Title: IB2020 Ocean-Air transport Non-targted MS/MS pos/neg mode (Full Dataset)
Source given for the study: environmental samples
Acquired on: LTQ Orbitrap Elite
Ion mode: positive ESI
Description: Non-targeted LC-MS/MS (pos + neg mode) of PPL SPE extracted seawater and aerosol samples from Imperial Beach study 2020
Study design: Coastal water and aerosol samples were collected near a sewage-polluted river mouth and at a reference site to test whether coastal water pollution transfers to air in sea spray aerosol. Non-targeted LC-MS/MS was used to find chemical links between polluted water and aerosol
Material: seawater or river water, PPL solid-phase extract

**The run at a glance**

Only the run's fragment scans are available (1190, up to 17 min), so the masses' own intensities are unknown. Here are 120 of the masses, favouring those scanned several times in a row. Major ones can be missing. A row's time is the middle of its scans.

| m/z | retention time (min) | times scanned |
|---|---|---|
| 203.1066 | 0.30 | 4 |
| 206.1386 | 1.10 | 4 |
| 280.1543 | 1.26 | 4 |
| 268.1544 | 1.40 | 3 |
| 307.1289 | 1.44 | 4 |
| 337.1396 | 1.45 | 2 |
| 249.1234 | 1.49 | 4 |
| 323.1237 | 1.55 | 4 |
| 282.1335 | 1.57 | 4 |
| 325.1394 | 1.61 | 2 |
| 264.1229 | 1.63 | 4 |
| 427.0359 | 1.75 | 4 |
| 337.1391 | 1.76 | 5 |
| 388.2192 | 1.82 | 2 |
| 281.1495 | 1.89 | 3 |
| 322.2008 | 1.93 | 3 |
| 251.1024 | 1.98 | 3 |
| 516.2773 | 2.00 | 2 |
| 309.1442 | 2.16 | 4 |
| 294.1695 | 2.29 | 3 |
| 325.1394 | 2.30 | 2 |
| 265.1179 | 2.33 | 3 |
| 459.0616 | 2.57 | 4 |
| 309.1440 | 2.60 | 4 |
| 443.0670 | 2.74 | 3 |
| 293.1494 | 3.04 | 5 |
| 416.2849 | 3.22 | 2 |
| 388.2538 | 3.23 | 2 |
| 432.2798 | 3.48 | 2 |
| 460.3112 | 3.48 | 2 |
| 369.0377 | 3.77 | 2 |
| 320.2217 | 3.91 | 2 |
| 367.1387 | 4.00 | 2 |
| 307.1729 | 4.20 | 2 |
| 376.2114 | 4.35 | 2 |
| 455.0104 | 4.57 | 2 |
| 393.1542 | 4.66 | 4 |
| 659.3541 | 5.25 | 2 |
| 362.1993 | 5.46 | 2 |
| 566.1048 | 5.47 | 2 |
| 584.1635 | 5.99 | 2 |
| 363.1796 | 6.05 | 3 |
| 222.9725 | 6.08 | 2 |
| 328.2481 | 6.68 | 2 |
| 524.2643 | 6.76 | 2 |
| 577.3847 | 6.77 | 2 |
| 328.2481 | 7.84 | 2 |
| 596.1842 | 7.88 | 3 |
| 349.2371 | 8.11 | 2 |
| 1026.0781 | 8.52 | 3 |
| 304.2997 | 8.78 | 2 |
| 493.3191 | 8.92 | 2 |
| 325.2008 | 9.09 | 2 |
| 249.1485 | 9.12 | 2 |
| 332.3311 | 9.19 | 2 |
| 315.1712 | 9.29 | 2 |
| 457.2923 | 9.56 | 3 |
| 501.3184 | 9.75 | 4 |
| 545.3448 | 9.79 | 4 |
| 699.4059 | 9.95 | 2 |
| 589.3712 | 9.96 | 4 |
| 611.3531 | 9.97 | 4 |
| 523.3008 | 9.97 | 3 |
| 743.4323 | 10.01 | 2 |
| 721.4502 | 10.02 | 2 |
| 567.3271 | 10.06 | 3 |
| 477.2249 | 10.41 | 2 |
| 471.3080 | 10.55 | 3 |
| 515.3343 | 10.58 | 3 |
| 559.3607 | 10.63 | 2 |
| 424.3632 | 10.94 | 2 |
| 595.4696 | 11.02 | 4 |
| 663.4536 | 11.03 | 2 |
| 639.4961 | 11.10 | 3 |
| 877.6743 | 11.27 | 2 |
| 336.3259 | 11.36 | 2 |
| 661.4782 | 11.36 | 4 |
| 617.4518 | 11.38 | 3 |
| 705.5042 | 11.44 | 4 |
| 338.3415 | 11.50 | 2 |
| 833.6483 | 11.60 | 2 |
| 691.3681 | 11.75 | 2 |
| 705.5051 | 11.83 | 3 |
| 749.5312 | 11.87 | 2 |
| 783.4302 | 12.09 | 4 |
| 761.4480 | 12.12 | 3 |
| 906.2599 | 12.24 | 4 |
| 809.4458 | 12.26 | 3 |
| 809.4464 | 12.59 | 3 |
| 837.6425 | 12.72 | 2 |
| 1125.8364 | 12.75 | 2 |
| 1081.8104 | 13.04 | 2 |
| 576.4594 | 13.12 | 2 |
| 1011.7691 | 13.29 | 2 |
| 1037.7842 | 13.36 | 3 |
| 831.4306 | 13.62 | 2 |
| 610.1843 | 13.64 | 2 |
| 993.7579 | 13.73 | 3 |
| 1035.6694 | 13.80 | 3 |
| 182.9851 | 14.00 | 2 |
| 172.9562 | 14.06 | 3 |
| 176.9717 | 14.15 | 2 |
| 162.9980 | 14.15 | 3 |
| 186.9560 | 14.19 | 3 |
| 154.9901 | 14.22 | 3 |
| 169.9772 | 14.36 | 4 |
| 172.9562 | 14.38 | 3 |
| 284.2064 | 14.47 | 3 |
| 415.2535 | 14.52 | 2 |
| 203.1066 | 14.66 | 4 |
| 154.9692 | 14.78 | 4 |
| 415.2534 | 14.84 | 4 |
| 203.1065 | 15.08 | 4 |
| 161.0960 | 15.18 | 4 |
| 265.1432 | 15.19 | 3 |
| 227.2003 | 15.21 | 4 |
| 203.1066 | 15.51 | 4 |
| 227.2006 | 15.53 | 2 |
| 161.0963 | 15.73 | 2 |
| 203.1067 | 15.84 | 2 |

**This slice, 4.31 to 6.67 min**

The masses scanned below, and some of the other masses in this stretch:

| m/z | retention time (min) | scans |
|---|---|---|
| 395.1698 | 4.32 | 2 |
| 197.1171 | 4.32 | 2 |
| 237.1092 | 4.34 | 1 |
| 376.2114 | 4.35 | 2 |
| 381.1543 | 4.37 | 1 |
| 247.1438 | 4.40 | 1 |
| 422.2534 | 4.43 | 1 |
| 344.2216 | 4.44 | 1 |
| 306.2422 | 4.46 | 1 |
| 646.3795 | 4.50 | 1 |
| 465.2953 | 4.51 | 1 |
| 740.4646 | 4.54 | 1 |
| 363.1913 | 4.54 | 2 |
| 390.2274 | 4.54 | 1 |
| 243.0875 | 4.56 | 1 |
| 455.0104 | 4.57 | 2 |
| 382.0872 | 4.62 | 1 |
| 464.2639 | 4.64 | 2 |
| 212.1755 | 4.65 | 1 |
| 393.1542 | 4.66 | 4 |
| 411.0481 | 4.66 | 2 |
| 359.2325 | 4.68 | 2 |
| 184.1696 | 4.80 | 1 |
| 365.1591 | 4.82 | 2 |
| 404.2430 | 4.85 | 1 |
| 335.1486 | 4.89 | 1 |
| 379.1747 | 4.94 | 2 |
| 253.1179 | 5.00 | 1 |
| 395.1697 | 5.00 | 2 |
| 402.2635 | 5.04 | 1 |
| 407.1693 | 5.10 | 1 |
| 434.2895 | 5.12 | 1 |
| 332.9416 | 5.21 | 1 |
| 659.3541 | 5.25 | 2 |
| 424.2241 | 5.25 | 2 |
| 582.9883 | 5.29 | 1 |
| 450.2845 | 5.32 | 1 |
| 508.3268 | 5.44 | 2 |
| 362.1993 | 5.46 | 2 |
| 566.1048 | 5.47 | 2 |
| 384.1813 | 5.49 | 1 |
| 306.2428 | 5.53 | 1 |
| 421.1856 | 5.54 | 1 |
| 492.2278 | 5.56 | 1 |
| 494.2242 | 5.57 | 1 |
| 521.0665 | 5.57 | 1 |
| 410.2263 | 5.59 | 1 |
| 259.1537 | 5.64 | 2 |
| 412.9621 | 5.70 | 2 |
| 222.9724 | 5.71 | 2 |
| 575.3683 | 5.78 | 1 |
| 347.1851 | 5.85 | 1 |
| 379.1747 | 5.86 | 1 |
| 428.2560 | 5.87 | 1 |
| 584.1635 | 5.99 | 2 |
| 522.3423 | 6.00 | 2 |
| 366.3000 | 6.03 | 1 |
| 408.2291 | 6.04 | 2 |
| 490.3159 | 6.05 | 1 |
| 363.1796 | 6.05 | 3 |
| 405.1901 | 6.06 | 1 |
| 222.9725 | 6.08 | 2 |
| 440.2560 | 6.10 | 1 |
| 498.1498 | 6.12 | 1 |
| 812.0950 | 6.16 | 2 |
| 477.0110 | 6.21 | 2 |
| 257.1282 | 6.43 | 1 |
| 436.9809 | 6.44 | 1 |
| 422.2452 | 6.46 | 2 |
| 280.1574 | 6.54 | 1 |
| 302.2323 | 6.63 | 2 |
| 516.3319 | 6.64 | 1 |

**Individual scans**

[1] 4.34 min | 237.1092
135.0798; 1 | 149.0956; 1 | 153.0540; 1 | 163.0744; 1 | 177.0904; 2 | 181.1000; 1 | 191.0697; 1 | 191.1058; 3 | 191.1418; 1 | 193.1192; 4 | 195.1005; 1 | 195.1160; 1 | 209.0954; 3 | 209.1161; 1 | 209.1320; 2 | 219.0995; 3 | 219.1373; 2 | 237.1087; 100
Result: Tentative composition C11H18NaO4+.

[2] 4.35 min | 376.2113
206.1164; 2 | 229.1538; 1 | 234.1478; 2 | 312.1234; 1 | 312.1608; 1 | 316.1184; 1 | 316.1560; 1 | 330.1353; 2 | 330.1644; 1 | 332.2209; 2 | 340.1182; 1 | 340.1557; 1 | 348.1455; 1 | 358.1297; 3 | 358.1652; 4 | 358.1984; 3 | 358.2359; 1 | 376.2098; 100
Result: Likely metal adduct ion. Confidence 0.59.

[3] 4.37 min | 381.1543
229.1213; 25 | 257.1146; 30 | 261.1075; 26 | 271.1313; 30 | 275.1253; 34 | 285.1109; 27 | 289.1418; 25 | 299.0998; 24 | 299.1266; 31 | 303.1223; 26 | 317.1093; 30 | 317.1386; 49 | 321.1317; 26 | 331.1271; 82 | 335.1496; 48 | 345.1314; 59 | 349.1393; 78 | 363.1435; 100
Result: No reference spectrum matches. Formula: undetermined. Precursor loses 2 H2O to 345.1314, C2H4O2 to 321.1317.

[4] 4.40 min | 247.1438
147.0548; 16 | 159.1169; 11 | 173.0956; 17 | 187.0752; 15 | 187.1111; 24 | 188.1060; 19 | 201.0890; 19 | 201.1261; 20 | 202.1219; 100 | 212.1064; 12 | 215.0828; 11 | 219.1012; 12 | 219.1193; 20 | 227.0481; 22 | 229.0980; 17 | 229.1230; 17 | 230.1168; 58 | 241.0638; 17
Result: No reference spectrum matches. Ranked ion formulas (unconfirmed): C14H19N2O2+ 0.96. Top candidate: [M+H]+ of C14H18N2O2. If C14H19N2O2+: assigned product ions: 230.1168 C14H16NO2+, 212.1064 C14H14NO+, 202.1219 C13H16NO+, 201.0890 C13H13O2+, 188.1060 C12H14NO+, 187.1111 C13H15O+, 187.0752 C12H11O2+, 173.0956 C12H13O+, 159.1169 C12H15+, 147.0548 C8H7N2O+. Precursor loses NH3 to 230.1168, H2O + NH3 to 212.1064, CH3NO to 202.1219.

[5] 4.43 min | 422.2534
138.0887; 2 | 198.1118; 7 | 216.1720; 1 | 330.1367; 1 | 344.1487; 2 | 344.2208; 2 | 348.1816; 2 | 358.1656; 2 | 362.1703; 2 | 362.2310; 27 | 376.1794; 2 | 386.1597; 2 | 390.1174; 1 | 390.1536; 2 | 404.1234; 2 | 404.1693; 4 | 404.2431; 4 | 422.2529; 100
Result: Tentative composition C23H36NO6+. Confidence 0.59.
Fragment ions:
- 198.1118 C10H16NO3+
- 344.2208 C21H30NO3+ (C2H6O3 lost)
- 362.2310 C21H32NO4+ (C2H4O2 lost)
- 422.2529 C23H36NO6+ precursor

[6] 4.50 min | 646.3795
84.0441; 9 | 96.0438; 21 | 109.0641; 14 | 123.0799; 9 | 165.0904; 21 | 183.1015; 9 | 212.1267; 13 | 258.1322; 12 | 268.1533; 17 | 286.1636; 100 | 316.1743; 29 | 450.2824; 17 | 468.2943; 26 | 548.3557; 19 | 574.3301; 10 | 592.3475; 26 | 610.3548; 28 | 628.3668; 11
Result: Tentative composition C32H56NO12+. Confidence 0.81.
Fragment ions:
- 84.0441 C4H6NO+
- 96.0438 C5H6NO+
- 109.0641 C7H9O+
- 123.0799 C8H11O+
- 165.0904 C10H13O2+
- 183.1015 C10H15O3+
- 212.1267 C11H18NO3+
- 258.1322 C12H20NO5+
- 268.1533 C14H22NO4+
- 286.1636 C14H24NO5+
- 316.1743 C15H26NO6+
- 450.2824 C25H40NO6+
- 468.2943 C25H42NO7+
- 548.3557 C31H50NO7+
- 610.3548 C32H52NO10+ (2 H2O lost)
- 628.3668 C32H54NO11+ (H2O lost)

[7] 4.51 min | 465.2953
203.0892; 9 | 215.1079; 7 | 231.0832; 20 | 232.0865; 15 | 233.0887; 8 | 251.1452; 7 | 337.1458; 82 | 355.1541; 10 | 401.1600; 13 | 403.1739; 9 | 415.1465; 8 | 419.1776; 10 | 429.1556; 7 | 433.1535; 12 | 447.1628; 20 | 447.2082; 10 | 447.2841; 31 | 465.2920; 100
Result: Ion formula C25H41N2O6+; adduct and structure open. This scan alone may not settle the call.

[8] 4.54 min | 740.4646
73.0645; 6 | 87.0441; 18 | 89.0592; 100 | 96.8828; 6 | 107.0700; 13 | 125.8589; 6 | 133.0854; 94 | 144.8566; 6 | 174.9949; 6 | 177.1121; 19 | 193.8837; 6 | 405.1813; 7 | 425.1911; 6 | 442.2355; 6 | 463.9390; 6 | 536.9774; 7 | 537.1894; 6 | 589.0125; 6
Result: [M+NH4]+ of C32H66O17, probably HO-PEG16-OH, OCCOCCOCCOCCOCCOCCOCCOCCOCCOCCOCCOCCOCCOCCOCCOCCO. Confidence 0.81. Class: Organooxygen compounds.
Structure candidates for C32H66O17 [M+NH4]+, most likely first:
- HO-PEG16-OH, OCCOCCOCCOCCOCCOCCOCCOCCOCCOCCOCCOCCOCCOCCOCCOCCO, p=0.81
- something else, p=0.19
Fragment ions:
- 73.0645 C4H9O+
- 87.0441 C4H7O2+
- 89.0592 C4H9O2+ from *CCOCCO
- 107.0700 C4H11O3+ from *OCCOCCO
- 133.0854 C6H13O3+ from *CCOCCOCCO
- 177.1121 C8H17O4+ from *CCOCCOCCOCCO

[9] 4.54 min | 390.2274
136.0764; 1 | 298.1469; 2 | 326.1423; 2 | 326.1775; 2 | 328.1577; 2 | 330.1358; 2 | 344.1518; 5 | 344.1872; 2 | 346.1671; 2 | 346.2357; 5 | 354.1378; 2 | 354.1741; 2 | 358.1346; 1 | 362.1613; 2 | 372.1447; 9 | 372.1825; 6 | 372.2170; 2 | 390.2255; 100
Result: Reads as calcium adduct ion (CaC16H36N3O5+). Confidence 0.53.

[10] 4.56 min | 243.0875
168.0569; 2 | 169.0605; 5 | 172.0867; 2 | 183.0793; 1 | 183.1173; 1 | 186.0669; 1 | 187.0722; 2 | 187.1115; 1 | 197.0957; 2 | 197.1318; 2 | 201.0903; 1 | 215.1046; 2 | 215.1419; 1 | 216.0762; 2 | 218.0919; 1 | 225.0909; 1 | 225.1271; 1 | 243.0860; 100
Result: Ion formula C12H11N4O2+; adduct and structure open. This scan alone may not settle the call.

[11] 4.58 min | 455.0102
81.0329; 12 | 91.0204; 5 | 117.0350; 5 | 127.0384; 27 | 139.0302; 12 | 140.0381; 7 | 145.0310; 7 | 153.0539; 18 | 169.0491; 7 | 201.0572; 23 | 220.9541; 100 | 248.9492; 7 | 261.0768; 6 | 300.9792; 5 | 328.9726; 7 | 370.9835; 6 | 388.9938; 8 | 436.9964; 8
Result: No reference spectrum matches. Formula: undetermined. Fragments with one fitting formula: 153.0539 C8H9O3+, 127.0384 C6H7O3+, 81.0329 C5H5O+.

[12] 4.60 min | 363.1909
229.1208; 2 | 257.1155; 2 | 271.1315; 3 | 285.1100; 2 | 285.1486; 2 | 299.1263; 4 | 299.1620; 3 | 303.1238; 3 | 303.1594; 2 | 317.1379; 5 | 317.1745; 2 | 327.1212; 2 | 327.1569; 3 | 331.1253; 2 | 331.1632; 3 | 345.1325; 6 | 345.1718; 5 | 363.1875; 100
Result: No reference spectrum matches. Formula: undetermined. Precursor loses CH4O to 331.1632.

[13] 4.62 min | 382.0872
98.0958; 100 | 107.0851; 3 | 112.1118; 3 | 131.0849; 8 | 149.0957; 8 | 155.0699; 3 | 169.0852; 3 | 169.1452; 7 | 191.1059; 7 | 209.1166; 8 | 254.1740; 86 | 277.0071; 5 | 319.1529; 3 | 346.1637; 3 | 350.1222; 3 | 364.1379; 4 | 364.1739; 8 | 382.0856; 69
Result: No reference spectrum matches. Formula: undetermined. Fragments with one fitting formula: 149.0957 C10H13O+, 131.0849 C10H11+, 98.0958 C6H12N+.

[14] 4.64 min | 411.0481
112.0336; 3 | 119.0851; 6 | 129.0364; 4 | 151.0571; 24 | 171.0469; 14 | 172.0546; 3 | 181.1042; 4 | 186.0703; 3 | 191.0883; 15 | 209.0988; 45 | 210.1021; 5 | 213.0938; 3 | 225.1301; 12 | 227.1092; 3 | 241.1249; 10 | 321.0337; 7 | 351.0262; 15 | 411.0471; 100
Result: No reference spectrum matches. Ranked ion formulas (unconfirmed): C16H20BrN4O2S+ 0.43. Precursor loses C2H4O2 to 351.0262. Fragments with one fitting formula: 119.0851 C9H11+.

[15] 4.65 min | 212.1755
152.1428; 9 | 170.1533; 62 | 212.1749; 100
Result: Ion C11H22N3O+, likely [M+H]+ of C11H21N3O; structure open. Confidence 0.79.
Structure candidates for C11H21N3O [M+H]+, most likely first:
- 6-epi-monanchorin, CCCCCC1OC2CCC1NC(=N)N2, p=0.10
- something else, p=0.90
Fragment ions:
- 152.1428 C10H18N+ (CH4N2O lost)
- 170.1533 C10H20NO+ (CH2N2 lost)
- 212.1749 C11H22N3O+ precursor

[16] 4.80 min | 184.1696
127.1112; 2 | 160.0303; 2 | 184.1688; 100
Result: Ion formula C11H22NO+; adduct and structure open. Confidence 1.00.
Structure candidates, most likely first:
- N-(2-hydroxypropyl)octanamide, CCCCCCCC(=O)NCC(C)O as [M+H-H2O]+, p=0.05
- N-cyclopropyloctanamide, CCCCCCCC(=O)NC1CC1 as [M+H]+, p=0.04
- N-(3-hydroxypropyl)octanamide, CCCCCCCC(=O)NCCCO as [M+H-H2O]+ (in silico), p=0.03
- something else, p=0.88
Fragment ions:
- 127.1112 C8H15O+ (C3H7N lost)
- 184.1688 C11H22NO+ precursor

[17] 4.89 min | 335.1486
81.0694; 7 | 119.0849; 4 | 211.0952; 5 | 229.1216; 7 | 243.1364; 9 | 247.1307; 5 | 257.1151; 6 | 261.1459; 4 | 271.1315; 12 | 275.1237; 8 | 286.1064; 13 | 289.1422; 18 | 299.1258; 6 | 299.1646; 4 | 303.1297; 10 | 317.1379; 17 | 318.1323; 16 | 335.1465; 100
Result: Ion formula C18H23O6+; adduct and structure open. Confidence 0.99.
Fragment ions:
- 81.0694 C6H9+
- 119.0849 C9H11+
- 211.0952 C11H15O4+
- 229.1216 C15H17O2+
- 243.1364 C16H19O2+ (C2H4O4 lost)
- 247.1307 C15H19O3+ (C3H4O3 lost)
- 257.1151 C16H17O3+ (C2H6O3 lost)
- 271.1315 C17H19O3+ (CH2O2 + H2O lost)
- 289.1422 C17H21O4+ (CH2O2 lost)
- 299.1258 C18H19O4+ (2 H2O lost)
- 317.1379 C18H21O5+ (H2O lost)
- 335.1465 C18H23O6+ precursor

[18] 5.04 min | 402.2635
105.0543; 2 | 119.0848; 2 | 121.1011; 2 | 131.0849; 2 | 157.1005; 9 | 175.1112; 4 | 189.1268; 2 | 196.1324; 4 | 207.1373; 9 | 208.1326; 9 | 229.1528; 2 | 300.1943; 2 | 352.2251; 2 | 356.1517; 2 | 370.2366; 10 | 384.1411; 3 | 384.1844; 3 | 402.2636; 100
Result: Tentative composition C24H36NO4+. Confidence 0.79.
Fragment ions:
- 105.0543 C4H9O3+
- 119.0848 C9H11+
- 121.1011 C9H13+
- 131.0849 C10H11+
- 157.1005 C12H13+
- 175.1112 C12H15O+
- 189.1268 C13H17O+
- 196.1324 C11H18NO2+
- 207.1373 C13H19O2+
- 208.1326 C12H18NO2+
- 300.1943 C19H26NO2+
- 352.2251 C23H30NO2+
- 370.2366 C23H32NO3+ (CH4O lost)
- 402.2636 C24H36NO4+ precursor

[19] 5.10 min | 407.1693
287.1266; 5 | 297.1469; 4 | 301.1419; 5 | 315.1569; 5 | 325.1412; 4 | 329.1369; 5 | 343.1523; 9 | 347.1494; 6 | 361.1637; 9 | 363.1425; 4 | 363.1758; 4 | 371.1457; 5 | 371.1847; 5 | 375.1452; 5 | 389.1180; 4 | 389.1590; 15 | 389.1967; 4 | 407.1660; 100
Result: Ion C21H27O8+, likely [M+H]+ of C21H26O8; structure open. Confidence 0.79.
Fragment ions:
- 287.1266 C17H19O4+
- 297.1469 C19H21O3+
- 301.1419 C18H21O4+
- 315.1569 C19H23O4+ (C2H4O4 lost)
- 325.1412 C20H21O4+
- 329.1369 C19H21O5+ (C2H6O3 lost)
- 343.1523 C20H23O5+ (CH2O2 + H2O lost)
- 361.1637 C20H25O6+ (CH2O2 lost)
- 363.1425 C19H23O7+ (C2H4O lost)
- 371.1457 C21H23O6+ (2 H2O lost)
- 389.1590 C21H25O7+ (H2O lost)
- 407.1660 C21H27O8+ precursor

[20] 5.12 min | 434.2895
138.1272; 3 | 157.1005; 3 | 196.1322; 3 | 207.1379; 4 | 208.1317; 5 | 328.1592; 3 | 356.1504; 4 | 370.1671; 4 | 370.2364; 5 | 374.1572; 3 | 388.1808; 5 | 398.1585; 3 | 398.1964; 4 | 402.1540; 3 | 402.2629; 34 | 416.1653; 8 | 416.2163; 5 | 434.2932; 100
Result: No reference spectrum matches. Ranked ion formulas (unconfirmed): C25H40NO5+ 0.15. Fragments with one fitting formula: 157.1005 C12H13+, 138.1272 C9H16N+.

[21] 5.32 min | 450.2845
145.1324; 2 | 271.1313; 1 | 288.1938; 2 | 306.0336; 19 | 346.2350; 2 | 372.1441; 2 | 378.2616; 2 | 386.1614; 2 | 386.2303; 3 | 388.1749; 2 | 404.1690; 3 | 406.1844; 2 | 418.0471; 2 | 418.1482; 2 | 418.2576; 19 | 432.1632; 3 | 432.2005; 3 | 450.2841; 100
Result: Tentative composition C25H40NO6+.

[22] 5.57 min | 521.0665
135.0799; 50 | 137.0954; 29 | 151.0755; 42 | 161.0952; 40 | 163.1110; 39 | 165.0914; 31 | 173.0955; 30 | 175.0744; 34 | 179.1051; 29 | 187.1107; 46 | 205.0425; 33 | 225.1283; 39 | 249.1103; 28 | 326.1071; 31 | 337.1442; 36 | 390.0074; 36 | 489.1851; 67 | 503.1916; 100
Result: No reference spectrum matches. Formula: undetermined. Fragments with one fitting formula: 163.1110 C11H15O+, 137.0954 C9H13O+, 135.0799 C9H11O+.

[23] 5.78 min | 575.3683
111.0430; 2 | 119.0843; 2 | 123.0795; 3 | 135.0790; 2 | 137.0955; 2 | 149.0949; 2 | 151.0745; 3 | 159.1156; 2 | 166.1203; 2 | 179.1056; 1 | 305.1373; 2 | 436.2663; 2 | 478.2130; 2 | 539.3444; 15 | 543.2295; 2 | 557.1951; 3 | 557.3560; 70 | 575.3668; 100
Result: Best formula C32H50N2O7 as [M+H]+; not identified further.
Fragment ions:
- 123.0795 C8H11O+
- 539.3444 C32H47N2O5+ (2 H2O lost)
- 557.3560 C32H49N2O6+ (H2O lost)
- 575.3668 C32H51N2O7+ precursor

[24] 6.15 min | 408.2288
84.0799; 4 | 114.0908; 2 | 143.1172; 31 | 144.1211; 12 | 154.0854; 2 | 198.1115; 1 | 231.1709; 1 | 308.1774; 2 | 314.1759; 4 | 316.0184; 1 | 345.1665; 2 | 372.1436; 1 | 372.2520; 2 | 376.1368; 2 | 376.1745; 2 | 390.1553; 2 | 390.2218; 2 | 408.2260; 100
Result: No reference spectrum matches. Formula: undetermined. Fragments with one fitting formula: 154.0854 C8H12NO2+, 143.1172 C7H15N2O+, 114.0908 C6H12NO+, 84.0799 C5H10N+.

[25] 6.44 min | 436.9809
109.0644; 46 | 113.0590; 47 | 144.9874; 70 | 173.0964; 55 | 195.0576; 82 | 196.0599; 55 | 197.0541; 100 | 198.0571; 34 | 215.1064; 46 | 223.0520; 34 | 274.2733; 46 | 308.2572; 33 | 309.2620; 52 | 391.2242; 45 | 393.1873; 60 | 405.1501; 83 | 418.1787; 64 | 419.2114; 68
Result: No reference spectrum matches. Formula: undetermined. Fragments with one fitting formula: 113.0590 C6H9O2+, 109.0644 C7H9O+.

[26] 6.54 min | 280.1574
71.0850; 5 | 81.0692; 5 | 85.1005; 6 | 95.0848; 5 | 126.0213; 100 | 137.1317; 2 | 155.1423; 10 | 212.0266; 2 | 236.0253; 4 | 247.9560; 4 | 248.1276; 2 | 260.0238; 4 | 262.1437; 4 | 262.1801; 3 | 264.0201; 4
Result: Ion C12H26NO4S+, likely [M+H]+ of C12H25NO4S; structure open. Confidence 0.96. Class: Fatty Acyls.
Fragment ions:
- 71.0850 C5H11+
- 81.0692 C6H9+
- 85.1005 C6H13+
- 95.0848 C7H11+
- 126.0213 C2H8NO3S+
- 155.1423 C10H19O+

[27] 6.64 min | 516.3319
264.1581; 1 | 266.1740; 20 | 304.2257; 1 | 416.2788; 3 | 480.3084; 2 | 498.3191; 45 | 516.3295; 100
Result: Ion C30H46NO6+, likely [M+H]+ of C30H45NO6; structure open. Confidence 0.90.
Fragment ions:
- 266.1740 C15H24NO3+
- 416.2788 C25H38NO4+
- 498.3191 C30H44NO5+ (H2O lost)
- 516.3295 C30H46NO6+ precursor

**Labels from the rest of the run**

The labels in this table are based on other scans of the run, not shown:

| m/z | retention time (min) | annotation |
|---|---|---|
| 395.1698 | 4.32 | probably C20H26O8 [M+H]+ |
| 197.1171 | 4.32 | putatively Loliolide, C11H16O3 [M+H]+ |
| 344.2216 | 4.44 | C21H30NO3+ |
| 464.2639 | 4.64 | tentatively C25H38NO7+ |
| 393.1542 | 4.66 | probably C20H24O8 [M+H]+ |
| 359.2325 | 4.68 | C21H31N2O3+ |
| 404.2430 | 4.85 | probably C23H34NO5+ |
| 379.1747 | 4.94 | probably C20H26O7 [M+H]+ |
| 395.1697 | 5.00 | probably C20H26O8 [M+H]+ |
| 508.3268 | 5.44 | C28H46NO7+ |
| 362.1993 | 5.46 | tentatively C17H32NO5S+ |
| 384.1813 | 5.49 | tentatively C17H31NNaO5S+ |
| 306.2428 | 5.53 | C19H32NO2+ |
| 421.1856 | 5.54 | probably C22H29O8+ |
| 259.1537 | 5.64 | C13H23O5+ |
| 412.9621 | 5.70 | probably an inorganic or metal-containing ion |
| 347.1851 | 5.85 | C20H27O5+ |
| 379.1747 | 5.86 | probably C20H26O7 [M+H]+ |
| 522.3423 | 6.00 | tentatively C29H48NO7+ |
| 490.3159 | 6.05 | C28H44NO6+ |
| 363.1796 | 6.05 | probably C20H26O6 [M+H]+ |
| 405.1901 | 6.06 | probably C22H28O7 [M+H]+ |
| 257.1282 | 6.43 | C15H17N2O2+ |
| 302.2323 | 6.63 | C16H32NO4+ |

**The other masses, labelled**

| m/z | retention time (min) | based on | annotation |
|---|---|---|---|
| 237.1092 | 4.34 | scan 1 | tentatively C11H18NaO4+ |
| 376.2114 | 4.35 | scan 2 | probably a metal adduct ion |
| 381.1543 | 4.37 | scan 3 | unlabelled |
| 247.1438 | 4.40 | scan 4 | unlabelled |
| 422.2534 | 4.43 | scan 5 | tentatively C23H36NO6+ |
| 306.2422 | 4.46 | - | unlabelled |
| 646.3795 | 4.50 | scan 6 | tentatively C32H56NO12+ |
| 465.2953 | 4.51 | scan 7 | probably C25H41N2O6+ |
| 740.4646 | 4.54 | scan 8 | likely HO-PEG16-OH, C32H66O17 [M+NH4]+, usually a lab contaminant |
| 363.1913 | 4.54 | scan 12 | unlabelled |
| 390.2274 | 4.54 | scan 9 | probably a calcium adduct ion |
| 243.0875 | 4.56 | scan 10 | probably C12H11N4O2+ |
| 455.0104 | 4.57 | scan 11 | unlabelled |
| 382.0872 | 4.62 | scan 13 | unlabelled |
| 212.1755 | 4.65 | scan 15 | probably C11H21N3O [M+H]+ |
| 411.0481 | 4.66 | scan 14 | unlabelled |
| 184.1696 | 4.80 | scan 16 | C11H22NO+ |
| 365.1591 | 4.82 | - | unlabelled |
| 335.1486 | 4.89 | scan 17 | C18H23O6+ |
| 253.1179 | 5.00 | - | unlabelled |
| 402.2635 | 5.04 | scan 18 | tentatively C24H36NO4+ |
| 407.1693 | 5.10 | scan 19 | probably C21H26O8 [M+H]+ |
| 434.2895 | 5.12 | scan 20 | unlabelled |
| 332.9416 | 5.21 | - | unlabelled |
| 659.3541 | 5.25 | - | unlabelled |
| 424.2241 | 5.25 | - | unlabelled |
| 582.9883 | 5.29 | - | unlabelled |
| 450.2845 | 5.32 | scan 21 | tentatively C25H40NO6+ |
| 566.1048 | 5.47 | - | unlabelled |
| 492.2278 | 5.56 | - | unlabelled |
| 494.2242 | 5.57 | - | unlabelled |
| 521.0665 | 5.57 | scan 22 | unlabelled |
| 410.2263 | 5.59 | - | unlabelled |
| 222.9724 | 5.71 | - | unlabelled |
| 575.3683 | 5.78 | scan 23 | probably C32H50N2O7 [M+H]+ |
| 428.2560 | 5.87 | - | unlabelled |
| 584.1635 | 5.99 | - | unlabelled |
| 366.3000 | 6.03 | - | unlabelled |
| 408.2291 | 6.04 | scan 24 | unlabelled |
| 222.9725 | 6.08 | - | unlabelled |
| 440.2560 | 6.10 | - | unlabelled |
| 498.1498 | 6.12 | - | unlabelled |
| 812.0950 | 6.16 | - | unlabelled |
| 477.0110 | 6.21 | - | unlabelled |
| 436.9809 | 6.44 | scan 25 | unlabelled |
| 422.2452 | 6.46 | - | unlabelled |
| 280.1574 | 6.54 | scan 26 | probably C12H25NO4S [M+H]+ |
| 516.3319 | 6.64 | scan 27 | probably C30H45NO6 [M+H]+ |